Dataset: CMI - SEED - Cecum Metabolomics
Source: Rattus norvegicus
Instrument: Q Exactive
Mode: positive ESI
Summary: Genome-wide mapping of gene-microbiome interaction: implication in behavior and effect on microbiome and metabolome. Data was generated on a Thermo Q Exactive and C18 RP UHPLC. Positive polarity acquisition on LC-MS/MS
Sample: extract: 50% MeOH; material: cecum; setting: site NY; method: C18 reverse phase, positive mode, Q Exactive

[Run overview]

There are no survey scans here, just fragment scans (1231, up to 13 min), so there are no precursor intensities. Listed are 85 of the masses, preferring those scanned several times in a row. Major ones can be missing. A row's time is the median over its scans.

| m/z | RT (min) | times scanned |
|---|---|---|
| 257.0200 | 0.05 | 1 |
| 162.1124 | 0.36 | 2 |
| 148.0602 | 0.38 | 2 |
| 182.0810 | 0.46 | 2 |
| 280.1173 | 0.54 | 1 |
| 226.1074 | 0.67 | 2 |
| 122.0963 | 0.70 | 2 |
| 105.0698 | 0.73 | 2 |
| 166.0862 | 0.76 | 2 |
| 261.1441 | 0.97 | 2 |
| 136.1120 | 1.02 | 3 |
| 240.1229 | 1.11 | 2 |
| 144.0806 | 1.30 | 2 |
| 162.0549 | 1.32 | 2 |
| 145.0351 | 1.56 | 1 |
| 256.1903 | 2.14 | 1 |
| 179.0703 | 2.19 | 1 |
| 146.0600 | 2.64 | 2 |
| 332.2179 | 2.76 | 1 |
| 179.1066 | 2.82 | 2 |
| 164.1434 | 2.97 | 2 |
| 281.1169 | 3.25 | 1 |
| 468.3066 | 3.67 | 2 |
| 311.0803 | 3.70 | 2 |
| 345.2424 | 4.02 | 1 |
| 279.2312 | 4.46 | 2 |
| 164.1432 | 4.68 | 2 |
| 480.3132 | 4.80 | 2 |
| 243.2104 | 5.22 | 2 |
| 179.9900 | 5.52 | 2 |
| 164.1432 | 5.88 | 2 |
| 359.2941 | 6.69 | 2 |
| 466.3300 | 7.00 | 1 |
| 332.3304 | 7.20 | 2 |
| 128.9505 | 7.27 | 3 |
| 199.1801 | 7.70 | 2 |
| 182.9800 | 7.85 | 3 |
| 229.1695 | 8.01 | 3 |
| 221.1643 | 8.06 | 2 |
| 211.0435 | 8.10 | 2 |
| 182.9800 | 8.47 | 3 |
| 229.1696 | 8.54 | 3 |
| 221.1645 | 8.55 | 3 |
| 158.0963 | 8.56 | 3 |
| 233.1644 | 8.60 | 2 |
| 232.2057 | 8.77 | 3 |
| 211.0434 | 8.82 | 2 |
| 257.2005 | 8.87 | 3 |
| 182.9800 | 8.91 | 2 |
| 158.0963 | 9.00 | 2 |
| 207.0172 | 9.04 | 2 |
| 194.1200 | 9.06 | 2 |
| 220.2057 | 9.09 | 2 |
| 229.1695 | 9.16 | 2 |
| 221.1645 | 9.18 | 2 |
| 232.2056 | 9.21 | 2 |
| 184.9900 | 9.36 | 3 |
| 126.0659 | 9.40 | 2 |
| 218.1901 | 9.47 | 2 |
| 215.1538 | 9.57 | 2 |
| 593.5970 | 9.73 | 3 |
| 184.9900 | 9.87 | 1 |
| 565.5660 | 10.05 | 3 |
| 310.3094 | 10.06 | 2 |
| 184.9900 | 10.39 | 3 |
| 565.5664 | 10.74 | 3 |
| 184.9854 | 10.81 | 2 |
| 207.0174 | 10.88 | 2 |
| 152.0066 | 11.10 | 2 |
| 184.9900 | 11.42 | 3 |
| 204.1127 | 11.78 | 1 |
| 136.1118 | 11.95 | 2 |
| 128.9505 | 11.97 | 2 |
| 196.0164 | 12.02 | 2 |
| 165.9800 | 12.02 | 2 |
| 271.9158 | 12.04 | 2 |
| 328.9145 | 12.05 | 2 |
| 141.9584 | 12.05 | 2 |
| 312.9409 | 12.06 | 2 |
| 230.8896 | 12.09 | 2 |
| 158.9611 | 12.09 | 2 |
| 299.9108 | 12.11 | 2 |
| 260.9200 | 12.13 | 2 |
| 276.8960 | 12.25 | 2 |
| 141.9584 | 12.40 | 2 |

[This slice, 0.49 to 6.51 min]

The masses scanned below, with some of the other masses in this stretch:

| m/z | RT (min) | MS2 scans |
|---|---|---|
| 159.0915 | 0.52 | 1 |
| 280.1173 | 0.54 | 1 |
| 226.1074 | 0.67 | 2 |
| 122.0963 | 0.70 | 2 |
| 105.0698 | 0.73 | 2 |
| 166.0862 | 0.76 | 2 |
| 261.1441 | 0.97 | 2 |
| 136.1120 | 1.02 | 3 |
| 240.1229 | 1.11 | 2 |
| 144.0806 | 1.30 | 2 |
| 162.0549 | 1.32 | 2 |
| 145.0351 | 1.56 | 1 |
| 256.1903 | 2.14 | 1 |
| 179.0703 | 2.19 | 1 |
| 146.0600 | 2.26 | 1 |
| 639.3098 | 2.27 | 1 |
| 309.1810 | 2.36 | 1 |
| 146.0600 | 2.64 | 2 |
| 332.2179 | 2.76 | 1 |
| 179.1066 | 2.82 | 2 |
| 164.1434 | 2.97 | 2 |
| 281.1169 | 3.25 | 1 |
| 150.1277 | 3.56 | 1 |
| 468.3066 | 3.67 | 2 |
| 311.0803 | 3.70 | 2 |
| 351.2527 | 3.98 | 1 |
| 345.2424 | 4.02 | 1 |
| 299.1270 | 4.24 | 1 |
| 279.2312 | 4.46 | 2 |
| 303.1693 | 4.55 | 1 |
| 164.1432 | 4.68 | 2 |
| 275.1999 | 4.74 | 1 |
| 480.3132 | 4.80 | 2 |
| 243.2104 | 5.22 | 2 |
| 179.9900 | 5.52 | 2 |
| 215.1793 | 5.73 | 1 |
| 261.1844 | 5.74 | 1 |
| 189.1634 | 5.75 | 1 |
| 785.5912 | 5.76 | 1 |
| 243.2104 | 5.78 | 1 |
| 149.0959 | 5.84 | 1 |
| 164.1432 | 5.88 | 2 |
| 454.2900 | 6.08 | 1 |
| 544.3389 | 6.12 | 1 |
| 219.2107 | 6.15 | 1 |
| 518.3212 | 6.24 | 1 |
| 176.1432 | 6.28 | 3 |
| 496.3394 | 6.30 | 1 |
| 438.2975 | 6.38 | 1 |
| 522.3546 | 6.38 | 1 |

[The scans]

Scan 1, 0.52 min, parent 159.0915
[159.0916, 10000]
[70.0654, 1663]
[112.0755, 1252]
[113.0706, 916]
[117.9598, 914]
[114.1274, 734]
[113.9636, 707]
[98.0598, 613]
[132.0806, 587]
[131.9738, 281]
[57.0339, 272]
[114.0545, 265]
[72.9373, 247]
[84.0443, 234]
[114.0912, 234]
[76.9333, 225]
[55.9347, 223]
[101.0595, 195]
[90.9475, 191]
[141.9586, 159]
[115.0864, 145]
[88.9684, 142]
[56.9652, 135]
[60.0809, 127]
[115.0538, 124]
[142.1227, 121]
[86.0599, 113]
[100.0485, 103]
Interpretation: Likely formula C10H10N2 ([M+H]+, ion C10H11N2+).

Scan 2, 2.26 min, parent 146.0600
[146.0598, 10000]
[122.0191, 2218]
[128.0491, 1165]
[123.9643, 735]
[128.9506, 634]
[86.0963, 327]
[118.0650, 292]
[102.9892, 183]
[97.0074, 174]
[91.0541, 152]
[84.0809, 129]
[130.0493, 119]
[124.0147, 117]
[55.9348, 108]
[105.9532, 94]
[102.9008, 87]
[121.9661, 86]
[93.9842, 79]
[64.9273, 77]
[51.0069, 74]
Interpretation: Composition C9H8NO+; not identified further.

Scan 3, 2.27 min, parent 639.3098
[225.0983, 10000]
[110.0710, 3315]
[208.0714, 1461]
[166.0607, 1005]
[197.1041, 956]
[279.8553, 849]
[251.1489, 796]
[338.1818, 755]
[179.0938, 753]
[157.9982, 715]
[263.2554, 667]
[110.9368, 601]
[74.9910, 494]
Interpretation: Best ion formula, uncertain: C27H43N8O10+.
Peak assignments:
  263.2554 C11H31N6O+
  251.1489 C11H23O6+
  225.0983 C9H13N4O3+
  208.0714 C9H10N3O3+
  166.0607 C7H8N3O2+
  110.0710 C5H8N3+

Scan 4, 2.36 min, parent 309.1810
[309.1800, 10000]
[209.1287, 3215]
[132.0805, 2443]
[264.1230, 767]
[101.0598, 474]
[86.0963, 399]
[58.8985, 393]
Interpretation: Likely formula C16H24N2O4 ([M+H]+, ion C16H25N2O4+). A better scan would help confirm this.
Peak assignments:
  309.1800 C16H25N2O4+ precursor
  264.1230 C14H18NO4+ loss of C2H7N
  209.1287 C11H17N2O2+
  132.0805 C9H10N+
  101.0598 C5H9O2+
  86.0963 C5H12N+

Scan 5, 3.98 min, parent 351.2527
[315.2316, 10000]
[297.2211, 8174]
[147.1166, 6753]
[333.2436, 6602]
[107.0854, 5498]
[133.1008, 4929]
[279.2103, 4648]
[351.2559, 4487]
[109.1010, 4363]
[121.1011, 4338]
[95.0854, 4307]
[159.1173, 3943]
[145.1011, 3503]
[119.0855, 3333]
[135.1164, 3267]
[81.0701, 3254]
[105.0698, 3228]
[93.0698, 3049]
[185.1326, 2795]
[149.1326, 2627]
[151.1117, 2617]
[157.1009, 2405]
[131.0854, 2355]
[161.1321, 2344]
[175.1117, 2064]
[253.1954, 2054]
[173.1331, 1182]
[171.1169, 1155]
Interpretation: Composition C21H35O4+; not identified further. Class: Steroids and steroid derivatives.
Peak assignments:
  351.2559 C21H35O4+ precursor
  315.2316 C21H31O2+ loss of 2 H2O
  297.2211 C21H29O+ loss of 3 H2O
  279.2103 C21H27+
  253.1954 C19H25+
  185.1326 C14H17+
  175.1117 C12H15O+
  173.1331 C13H17+
  171.1169 C13H15+
  161.1321 C12H17+
  159.1173 C12H15+
  157.1009 C12H13+
  151.1117 C10H15O+
  149.1326 C11H17+
  147.1166 C11H15+
  145.1011 C11H13+
  135.1164 C10H15+
  133.1008 C10H13+
  131.0854 C10H11+
  121.1011 C9H13+
  119.0855 C9H11+
  109.1010 C8H13+
  107.0854 C8H11+
  105.0698 C8H9+
  95.0854 C7H11+
  93.0698 C7H9+
  81.0701 C6H9+

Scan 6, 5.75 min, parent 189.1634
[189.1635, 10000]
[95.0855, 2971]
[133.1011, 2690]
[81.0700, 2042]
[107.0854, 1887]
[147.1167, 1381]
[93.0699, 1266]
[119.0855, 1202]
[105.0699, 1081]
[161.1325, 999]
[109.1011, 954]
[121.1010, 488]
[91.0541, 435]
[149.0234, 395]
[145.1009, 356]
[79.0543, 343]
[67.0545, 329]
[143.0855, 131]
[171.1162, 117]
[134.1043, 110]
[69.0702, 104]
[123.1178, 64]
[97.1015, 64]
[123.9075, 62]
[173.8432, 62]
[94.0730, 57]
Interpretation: Composition C14H21+; not identified further.
Peak assignments:
  189.1635 C14H21+ precursor
  161.1325 C12H17+ loss of C2H4
  147.1167 C11H15+ loss of C3H6
  145.1009 C11H13+ loss of C3H8
  133.1011 C10H13+ loss of C4H8
  121.1010 C9H13+ loss of C5H8
  119.0855 C9H11+ loss of C5H10
  109.1011 C8H13+ loss of C6H8
  107.0854 C8H11+ loss of C6H10
  105.0699 C8H9+ loss of C6H12
  95.0855 C7H11+ loss of C7H10
  93.0699 C7H9+ loss of C7H12
  91.0541 C7H7+ loss of C7H14
  81.0700 C6H9+
  79.0543 C6H7+
  67.0545 C5H7+

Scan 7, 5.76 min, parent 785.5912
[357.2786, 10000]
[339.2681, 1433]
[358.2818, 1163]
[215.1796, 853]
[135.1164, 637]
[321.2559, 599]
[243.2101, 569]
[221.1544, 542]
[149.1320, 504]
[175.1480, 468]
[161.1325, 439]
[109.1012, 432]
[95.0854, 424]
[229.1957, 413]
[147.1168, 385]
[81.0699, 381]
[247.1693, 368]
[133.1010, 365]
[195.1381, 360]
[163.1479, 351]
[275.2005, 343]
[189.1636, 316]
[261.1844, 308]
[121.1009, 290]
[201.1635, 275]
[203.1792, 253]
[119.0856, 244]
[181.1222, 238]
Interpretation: Composition C48H81O8+; not identified further.
Peak assignments:
  357.2786 C24H37O2+
  339.2681 C24H35O+
  243.2101 C18H27+
  229.1957 C17H25+
  215.1796 C16H23+
  175.1480 C13H19+
  161.1325 C12H17+
  149.1320 C11H17+
  135.1164 C10H15+
  109.1012 C8H13+
  95.0854 C7H11+

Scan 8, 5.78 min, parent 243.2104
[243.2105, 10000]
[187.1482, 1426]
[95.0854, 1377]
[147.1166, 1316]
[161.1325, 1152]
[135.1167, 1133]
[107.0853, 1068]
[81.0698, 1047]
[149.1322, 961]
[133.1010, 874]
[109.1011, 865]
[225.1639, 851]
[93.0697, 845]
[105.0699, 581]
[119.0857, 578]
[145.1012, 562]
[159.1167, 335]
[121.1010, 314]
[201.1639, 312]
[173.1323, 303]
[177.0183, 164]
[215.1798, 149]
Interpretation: Composition C18H27+; not identified further.
Peak assignments:
  243.2105 C18H27+ precursor
  215.1798 C16H23+ loss of C2H4
  201.1639 C15H21+ loss of C3H6
  187.1482 C14H19+ loss of C4H8
  173.1323 C13H17+ loss of C5H10
  161.1325 C12H17+ loss of C6H10
  159.1167 C12H15+ loss of C6H12
  149.1322 C11H17+ loss of C7H10
  147.1166 C11H15+ loss of C7H12
  145.1012 C11H13+ loss of C7H14
  135.1167 C10H15+
  133.1010 C10H13+
  121.1010 C9H13+
  119.0857 C9H11+
  109.1011 C8H13+
  107.0853 C8H11+
  105.0699 C8H9+
  95.0854 C7H11+
  93.0697 C7H9+
  81.0698 C6H9+

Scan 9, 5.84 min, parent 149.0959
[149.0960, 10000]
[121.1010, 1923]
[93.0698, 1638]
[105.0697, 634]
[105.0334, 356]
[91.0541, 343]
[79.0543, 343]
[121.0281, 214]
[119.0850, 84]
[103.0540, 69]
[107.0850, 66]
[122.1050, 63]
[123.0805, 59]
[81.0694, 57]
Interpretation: Composition C10H13O+; not identified further.
Peak assignments:
  149.0960 C10H13O+ precursor
  121.1010 C9H13+ loss of CO
  119.0850 C9H11+ loss of CH2O
  105.0697 C8H9+ loss of C2H4O
  105.0334 C7H5O+ loss of C3H8
  93.0698 C7H9+ loss of C3H4O
  91.0541 C7H7+ loss of C3H6O
  79.0543 C6H7+ loss of C4H6O

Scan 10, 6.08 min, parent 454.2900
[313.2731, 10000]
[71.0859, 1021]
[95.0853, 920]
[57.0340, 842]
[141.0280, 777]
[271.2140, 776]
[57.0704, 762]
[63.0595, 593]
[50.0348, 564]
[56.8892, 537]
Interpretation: Fragments are those of a lysophosphatidylethanolamine. Mass fits LPE 16:0, C21H44NO7P, as [M+H]+.
Peak assignments:
  313.2731 C19H37O3+
  95.0853 C7H11+
  71.0859 C5H11+
  57.0704 C4H9+
  57.0340 C3H5O+

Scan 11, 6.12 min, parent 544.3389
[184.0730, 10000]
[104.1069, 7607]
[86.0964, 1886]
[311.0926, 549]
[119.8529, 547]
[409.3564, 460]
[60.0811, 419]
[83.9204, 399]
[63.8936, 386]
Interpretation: lysophosphatidylcholine; LPC 20:4; C28H50NO7P; [M+H]+.
Peak assignments:
  184.0730 C5H15NO4P+
  104.1069 C5H14NO+
  86.0964 C5H12N+
  60.0811 C3H10N+

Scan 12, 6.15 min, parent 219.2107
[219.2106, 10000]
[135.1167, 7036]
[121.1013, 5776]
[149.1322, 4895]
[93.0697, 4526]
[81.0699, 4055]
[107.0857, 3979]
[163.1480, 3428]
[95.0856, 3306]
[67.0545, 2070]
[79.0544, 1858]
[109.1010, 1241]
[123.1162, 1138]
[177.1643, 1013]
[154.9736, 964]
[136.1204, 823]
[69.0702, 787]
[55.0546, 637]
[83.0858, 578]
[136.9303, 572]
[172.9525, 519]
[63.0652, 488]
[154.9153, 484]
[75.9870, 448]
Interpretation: Composition C16H27+; not identified further.
Peak assignments:
  219.2106 C16H27+ precursor
  177.1643 C13H21+ loss of C3H6
  163.1480 C12H19+ loss of C4H8
  149.1322 C11H17+ loss of C5H10
  135.1167 C10H15+ loss of C6H12
  123.1162 C9H15+ loss of C7H12
  121.1013 C9H13+ loss of C7H14
  109.1010 C8H13+
  107.0857 C8H11+
  95.0856 C7H11+
  93.0697 C7H9+
  83.0858 C6H11+
  81.0699 C6H9+
  79.0544 C6H7+
  69.0702 C5H9+
  67.0545 C5H7+
  55.0546 C4H7+

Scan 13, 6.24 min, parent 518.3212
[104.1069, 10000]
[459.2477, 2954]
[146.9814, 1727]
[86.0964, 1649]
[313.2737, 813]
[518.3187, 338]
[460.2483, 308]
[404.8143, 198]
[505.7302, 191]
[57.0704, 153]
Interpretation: Lipid LPC 16:0 (C24H50NO7P, [M+Na]+), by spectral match. The spectrum gives chain length, not branching or attachment site. (lysophosphatidylcholine).
Peak assignments:
  518.3187 C24H50NNaO7P+ precursor
  459.2477 C21H41NaO7P+ loss of C3H9N
  313.2737 C19H37O3+
  146.9814 C2H5NaO4P+
  104.1069 C5H14NO+
  86.0964 C5H12N+
  57.0704 C4H9+

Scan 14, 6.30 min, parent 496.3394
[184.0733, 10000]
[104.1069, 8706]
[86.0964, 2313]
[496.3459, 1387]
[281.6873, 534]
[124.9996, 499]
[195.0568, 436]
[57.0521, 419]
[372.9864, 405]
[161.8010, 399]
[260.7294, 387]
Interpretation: Elutes with scan 13, and the two masses fit one molecule, C24H50NO7P, as [M+Na]+ there and [M+H]+ here. lysophosphatidylcholine; LPC 16:0; C24H50NO7P; [M+H]+.
Peak assignments:
  184.0733 C5H15NO4P+
  124.9996 C2H6O4P+
  104.1069 C5H14NO+
  86.0964 C5H12N+

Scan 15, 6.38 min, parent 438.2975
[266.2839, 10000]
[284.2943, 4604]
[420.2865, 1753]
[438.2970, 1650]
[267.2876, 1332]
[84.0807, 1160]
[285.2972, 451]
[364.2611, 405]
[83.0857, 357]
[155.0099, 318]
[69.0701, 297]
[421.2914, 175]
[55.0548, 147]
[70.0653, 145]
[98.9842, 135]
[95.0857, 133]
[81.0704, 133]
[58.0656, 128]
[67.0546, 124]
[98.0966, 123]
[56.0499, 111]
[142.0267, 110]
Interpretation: Lipid LPE O-16:1 (C21H44NO6P, [M+H]+), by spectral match. (ether lysophosphatidylethanolamine).
Peak assignments:
  438.2970 C21H45NO6P+ precursor
  420.2865 C21H43NO5P+ loss of H2O
  364.2611 C18H39NO4P+ loss of C3H6O2
  284.2943 C18H38NO+
  266.2839 C18H36N+
  155.0099 C3H8O5P+
  142.0267 C2H9NO4P+
  98.9842 H4O4P+
  98.0966 C6H12N+
  95.0857 C7H11+
  84.0807 C5H10N+
  83.0857 C6H11+
  81.0704 C6H9+

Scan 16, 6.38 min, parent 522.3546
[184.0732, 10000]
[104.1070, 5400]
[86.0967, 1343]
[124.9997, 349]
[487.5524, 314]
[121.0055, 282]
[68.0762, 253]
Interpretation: Fragments are those of a lysophosphatidylcholine. Mass fits LPC 18:1, C26H52NO7P, as [M+H]+. Double-bond position and branching are not determined.
Peak assignments:
  184.0732 C5H15NO4P+
  104.1070 C5H14NO+
  86.0967 C5H12N+

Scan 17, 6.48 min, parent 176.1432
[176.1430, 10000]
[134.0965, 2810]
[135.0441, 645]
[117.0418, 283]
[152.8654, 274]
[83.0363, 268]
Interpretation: Composition C12H18N+; not identified further.
Peak assignments:
  176.1430 C12H18N+ precursor
  134.0965 C9H12N+ loss of C3H6

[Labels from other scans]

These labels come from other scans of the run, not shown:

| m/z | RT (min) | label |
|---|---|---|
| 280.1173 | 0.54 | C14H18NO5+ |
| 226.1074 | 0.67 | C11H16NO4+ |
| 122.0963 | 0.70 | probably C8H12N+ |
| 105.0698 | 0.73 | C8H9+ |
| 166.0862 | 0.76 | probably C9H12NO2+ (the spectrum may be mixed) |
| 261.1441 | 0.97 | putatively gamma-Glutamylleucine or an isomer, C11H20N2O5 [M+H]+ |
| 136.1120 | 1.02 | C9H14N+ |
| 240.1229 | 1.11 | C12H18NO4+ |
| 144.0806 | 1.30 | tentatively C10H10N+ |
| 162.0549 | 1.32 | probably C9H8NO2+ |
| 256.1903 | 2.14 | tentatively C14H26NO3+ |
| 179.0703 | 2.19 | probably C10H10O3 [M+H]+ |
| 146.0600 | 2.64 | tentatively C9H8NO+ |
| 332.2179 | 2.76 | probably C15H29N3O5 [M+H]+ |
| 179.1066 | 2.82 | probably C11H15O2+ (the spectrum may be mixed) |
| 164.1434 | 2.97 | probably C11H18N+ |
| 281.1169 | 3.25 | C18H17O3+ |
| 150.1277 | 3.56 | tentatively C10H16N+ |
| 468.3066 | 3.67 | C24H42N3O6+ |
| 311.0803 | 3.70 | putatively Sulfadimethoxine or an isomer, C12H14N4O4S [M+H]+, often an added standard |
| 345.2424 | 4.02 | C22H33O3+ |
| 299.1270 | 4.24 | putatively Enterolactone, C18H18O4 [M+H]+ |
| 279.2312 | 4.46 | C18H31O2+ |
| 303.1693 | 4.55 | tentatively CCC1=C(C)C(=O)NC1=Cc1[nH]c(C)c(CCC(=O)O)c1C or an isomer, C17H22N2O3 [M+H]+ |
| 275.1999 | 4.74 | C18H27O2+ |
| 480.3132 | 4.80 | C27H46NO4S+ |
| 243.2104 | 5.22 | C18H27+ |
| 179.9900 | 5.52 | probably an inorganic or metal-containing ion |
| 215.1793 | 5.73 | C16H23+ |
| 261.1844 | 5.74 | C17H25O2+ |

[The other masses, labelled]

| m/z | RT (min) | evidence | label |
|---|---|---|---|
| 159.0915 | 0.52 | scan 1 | probably C10H10N2 [M+H]+ |
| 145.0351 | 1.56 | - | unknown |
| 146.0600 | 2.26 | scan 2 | probably C9H8NO+ |
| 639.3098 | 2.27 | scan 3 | tentatively C27H43N8O10+ |
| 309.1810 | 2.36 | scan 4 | probably C16H24N2O4 [M+H]+ |
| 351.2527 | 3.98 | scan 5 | C21H35O4+ |
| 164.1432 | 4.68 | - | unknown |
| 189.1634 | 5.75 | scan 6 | C14H21+ |
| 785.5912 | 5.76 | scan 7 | C48H81O8+ |
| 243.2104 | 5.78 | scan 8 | C18H27+ |
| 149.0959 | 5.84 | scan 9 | C10H13O+ |
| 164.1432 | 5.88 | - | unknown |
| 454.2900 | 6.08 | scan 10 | LPE 16:0, C21H44NO7P [M+H]+ |
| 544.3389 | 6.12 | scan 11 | LPC 20:4, C28H50NO7P [M+H]+ |
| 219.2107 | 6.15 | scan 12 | C16H27+ |
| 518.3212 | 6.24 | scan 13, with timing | probably [M+Na]+ of the molecule that gives 496.3394 (LPC 16:0) |
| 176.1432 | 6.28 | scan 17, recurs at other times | C12H18N+ (perhaps background, or a peak's tail) |
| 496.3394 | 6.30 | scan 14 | LPC 16:0, C24H50NO7P [M+H]+ |
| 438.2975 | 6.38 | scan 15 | putatively LPE O-16:1, C21H44NO6P [M+H]+ |
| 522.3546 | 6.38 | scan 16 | LPC 18:1, C26H52NO7P [M+H]+ |

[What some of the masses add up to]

- At 6.30 min, 2 masses probably come from one molecule, LPC 16:0 (C24H50NO7P): 496.3394 [M+H]+ and 518.3212 [M+Na]+.